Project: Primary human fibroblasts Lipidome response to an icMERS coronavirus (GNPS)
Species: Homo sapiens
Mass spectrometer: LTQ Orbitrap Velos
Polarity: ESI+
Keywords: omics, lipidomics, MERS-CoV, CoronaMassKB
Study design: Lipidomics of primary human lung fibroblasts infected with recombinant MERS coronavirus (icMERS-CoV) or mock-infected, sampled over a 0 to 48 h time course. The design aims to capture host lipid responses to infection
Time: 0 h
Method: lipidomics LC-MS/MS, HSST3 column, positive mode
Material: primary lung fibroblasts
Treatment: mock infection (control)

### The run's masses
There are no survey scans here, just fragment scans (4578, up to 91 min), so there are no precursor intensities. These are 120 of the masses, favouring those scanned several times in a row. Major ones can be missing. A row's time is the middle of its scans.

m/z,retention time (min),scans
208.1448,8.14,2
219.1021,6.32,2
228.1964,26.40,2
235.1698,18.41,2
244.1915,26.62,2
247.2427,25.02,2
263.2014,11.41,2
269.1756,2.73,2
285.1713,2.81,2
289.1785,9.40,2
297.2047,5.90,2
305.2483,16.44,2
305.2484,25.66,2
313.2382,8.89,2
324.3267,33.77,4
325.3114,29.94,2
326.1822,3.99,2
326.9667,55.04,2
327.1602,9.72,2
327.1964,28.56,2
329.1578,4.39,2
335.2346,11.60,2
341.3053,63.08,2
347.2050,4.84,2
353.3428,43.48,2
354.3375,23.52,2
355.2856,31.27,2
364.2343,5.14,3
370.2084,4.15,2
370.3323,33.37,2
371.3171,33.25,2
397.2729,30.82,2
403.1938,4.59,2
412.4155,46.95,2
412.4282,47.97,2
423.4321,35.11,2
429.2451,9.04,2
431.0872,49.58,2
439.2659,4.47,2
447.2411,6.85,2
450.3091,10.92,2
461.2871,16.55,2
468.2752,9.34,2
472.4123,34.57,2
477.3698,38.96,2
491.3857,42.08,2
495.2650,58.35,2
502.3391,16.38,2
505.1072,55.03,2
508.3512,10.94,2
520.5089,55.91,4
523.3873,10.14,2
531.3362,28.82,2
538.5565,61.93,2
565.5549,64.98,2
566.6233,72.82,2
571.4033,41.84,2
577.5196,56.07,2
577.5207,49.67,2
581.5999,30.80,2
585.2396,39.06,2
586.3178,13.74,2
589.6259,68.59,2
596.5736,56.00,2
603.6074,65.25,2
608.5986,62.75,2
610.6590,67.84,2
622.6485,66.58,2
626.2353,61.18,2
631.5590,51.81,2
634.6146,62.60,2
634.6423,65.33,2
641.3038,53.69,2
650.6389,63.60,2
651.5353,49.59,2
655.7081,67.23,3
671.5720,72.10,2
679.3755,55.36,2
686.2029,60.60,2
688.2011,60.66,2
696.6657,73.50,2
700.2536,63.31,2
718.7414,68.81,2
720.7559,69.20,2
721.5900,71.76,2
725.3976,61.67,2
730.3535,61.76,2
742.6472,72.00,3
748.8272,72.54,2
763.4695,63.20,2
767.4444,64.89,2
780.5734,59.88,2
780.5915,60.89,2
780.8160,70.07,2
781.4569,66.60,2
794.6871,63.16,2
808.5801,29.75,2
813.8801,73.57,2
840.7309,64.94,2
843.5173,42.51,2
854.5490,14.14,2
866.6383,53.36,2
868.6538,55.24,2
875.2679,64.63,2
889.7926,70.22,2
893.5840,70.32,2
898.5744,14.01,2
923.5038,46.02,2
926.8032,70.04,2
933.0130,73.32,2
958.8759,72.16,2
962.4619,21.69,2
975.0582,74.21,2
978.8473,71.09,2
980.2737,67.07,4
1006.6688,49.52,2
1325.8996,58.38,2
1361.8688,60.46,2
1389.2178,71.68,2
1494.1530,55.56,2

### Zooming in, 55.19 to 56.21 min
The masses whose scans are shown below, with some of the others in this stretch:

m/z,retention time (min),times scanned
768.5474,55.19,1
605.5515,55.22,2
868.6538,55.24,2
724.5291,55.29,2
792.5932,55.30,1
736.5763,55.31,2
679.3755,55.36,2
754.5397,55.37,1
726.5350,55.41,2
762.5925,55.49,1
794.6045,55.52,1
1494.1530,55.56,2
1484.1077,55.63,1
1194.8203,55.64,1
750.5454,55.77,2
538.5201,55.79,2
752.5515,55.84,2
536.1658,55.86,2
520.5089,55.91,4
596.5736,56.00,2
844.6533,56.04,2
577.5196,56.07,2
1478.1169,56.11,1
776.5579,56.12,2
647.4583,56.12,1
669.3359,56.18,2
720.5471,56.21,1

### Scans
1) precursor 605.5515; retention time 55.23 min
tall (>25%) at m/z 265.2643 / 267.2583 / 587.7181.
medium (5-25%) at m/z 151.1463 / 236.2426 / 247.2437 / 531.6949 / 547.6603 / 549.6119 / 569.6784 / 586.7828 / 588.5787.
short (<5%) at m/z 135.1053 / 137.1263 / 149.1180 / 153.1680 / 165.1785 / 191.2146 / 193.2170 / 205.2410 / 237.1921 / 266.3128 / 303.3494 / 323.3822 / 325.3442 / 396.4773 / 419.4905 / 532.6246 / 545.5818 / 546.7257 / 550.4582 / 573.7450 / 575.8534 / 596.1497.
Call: Best ion formula, uncertain: C39H73O4+.

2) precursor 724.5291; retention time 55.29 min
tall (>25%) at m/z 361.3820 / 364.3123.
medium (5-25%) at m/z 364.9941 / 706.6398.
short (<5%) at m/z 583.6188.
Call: Composition C41H75NO7P+; not identified further. Class: Glycerophospholipids. This scan alone may not settle the call.
Annotated peaks: m/z 361.3820 C26H49+

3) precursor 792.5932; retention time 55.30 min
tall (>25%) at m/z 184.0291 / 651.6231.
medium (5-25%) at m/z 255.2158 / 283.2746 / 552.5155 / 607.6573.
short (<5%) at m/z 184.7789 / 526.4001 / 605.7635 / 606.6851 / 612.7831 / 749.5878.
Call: Best ion formula, uncertain: C46H83NO7P+. This scan alone may not settle the call.

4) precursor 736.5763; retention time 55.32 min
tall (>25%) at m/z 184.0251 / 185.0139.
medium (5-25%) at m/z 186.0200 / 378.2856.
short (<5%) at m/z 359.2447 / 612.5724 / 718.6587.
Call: Ranked ion formulas (unconfirmed): C40H84NO6P2+, score 0.20. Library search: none.

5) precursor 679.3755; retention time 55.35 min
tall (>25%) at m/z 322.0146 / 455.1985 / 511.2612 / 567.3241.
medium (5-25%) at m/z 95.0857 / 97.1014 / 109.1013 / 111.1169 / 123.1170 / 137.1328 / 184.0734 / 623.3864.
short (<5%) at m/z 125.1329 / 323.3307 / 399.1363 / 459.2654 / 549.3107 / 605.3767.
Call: Low-mass fragments fit 137.1328 C10H17+, 123.1170 C9H15+, 111.1169 C8H15+, 109.1013 C8H13+, 97.1014 C7H13+, 95.0857 C7H11+. No confident formula. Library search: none.

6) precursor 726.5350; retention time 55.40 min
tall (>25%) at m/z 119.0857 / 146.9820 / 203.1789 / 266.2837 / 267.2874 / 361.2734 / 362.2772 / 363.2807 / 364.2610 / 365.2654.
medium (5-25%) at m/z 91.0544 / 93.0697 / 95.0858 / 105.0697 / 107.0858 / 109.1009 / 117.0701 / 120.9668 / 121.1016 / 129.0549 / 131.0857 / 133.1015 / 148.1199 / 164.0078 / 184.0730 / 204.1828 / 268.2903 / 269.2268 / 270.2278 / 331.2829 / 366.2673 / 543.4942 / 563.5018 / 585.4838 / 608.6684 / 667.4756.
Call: Low-mass fragments fit 133.1015 C10H13+, 131.0857 C10H11+, 121.1016 C9H13+, 119.0857 C9H11+, 117.0701 C9H9+, 109.1009 C8H13+, 107.0858 C8H11+, 105.0697 C8H9+, 95.0858 C7H11+, 93.0697 C7H9+, 91.0544 C7H7+. Possible markers: 91.0544 (benzyl or tropylium). No confident formula. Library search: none.

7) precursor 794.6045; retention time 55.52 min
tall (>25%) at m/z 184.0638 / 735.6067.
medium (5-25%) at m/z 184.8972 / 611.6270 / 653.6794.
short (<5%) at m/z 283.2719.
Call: Best ion formula, uncertain: C46H85NO7P+. This scan alone may not settle the call.
Annotated peaks: m/z 735.6067 C45H84O5P+

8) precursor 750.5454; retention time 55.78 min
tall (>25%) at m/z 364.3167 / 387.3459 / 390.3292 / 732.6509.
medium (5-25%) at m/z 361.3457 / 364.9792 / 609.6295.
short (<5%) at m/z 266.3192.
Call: Composition C43H77NO7P+; not identified further. Class: Glycerophospholipids. This scan alone may not settle the call.
Annotated peaks: m/z 387.3459 C23H47O4+; m/z 361.3457 C25H45O+

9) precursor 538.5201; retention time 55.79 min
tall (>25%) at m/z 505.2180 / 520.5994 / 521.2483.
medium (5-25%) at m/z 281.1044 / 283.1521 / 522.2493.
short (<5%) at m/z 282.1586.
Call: Best ion formula, uncertain: C34H68NO3+. Some main peaks are unassigned, so the spectrum may be mixed.

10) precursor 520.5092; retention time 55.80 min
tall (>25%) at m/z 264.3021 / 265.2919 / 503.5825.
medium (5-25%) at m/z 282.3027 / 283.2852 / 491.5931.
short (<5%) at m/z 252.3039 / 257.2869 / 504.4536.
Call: Composition C34H66NO2+; not identified further. This scan alone may not settle the call. Some main peaks are unassigned, so the spectrum may be mixed.

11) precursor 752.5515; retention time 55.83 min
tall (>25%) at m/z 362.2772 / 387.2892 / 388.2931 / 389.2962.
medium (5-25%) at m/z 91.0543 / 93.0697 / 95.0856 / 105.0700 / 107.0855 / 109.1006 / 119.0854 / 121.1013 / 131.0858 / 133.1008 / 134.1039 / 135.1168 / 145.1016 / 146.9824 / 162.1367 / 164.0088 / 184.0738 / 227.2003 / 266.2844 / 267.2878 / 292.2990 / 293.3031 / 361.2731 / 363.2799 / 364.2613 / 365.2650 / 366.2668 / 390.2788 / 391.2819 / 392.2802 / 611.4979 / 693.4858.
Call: Best ion formula, uncertain: C43H77NO7P+. What was isolated is the M+2 isotope of that ion.

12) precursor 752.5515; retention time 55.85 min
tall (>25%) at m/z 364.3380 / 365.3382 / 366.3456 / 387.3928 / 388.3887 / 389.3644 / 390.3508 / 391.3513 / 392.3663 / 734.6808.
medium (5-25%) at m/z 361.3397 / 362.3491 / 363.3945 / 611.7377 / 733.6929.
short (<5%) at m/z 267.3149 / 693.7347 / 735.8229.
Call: Best ion formula, uncertain: C43H77NO7P+. What was isolated is the M+2 isotope of that ion.

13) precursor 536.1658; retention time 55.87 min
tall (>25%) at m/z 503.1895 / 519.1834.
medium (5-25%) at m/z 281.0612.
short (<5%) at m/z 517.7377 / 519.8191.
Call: Reads as siloxane background ion. This scan alone may not settle the call.

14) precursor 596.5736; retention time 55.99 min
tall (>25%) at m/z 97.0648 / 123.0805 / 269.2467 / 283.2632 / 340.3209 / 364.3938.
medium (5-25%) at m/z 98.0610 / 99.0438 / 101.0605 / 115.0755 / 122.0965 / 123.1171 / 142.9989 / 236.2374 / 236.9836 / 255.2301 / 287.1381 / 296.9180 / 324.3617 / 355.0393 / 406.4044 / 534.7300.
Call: Low-mass fragments fit 123.1171 C9H15+, 122.0965 C8H12N+, 101.0605 C5H9O2+, 98.0610 C5H8NO+. No confident formula. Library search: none.

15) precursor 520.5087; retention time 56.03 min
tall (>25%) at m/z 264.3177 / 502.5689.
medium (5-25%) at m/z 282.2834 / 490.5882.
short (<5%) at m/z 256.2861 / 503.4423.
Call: Composition C34H66NO2+; not identified further. This scan alone may not settle the call. Some main peaks are unassigned, so the spectrum may be mixed.

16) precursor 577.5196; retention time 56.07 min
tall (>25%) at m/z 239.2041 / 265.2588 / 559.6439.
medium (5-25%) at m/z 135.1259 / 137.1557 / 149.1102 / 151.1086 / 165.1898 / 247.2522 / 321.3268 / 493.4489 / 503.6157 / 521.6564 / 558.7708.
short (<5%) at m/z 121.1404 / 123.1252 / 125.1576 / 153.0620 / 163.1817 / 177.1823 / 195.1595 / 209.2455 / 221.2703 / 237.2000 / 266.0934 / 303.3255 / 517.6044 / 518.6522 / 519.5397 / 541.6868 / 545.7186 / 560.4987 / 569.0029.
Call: Composition C37H69O4+; not identified further. This scan alone may not settle the call.

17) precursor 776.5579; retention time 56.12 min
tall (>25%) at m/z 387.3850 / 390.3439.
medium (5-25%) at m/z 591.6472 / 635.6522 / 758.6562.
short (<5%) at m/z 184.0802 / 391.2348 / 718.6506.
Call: Composition C45H79NO7P+; not identified further. Class: Glycerophospholipids. This scan alone may not settle the call.
Annotated peaks: m/z 387.3850 C24H51O3+

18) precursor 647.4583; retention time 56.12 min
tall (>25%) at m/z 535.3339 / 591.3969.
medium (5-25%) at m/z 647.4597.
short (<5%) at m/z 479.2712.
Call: [M+H]+ of C42H63O3P; probably Irgafos 168, CC(C)(C)c1ccc(OP(Oc2ccc(C(C)(C)C)cc2C(C)(C)C)Oc2ccc(C(C)(C)C)cc2C(C)(C)C)c(C(C)(C)C)c1 or a near isomer. Class: Benzene and substituted derivatives.
Annotated peaks: m/z 647.4597 precursor; m/z 591.3969 C38H56O3P+; m/z 535.3339 C34H48O3P+; m/z 479.2712 C30H40O3P+
Ranked candidates for C42H63O3P [M+H]+: 0.41 Irgafos 168, CC(C)(C)c1ccc(OP(Oc2ccc(C(C)(C)C)cc2C(C)(C)C)Oc2ccc(C(C)(C)C)cc2C(C)(C)C)c(C(C)(C)C)c1; 0.59 other

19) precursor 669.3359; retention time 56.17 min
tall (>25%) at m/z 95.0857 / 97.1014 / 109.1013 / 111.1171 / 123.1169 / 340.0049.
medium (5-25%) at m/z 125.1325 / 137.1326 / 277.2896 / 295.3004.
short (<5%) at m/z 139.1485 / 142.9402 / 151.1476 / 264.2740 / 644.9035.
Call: Low-mass fragments fit 137.1326 C10H17+, 125.1325 C9H17+, 123.1169 C9H15+, 111.1171 C8H15+, 109.1013 C8H13+, 97.1014 C7H13+, 95.0857 C7H11+. No confident formula. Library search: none.

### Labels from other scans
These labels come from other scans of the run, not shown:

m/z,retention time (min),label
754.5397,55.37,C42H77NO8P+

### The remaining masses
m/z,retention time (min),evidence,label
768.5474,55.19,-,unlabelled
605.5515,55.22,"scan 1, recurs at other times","tentatively C39H73O4+ (perhaps background, or a peak's tail)"
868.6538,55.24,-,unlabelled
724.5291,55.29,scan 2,probably C41H75NO7P+
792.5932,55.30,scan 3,tentatively C46H83NO7P+
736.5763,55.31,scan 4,unlabelled
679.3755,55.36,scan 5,unlabelled
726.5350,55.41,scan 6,unlabelled
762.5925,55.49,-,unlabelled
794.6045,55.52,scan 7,tentatively C46H85NO7P+
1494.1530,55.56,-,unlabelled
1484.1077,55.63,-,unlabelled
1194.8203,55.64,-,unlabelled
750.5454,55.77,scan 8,probably C43H77NO7P+
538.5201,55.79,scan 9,tentatively C34H68NO3+ (the spectrum may be mixed)
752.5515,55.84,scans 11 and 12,perhaps an isotope peak of C43H77NO7P+
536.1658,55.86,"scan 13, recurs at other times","probably a siloxane background ion (perhaps background, or a peak's tail)"
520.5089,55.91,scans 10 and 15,probably C34H66NO2+ (the spectrum may be mixed)
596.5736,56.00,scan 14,unlabelled
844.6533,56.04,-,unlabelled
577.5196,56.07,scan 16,probably C37H69O4+
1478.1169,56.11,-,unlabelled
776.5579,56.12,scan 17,probably C45H79NO7P+
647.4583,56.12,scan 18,"likely Irgafos 168 or an isomer, C42H63O3P [M+H]+, usually a lab contaminant"
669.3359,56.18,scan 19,unlabelled
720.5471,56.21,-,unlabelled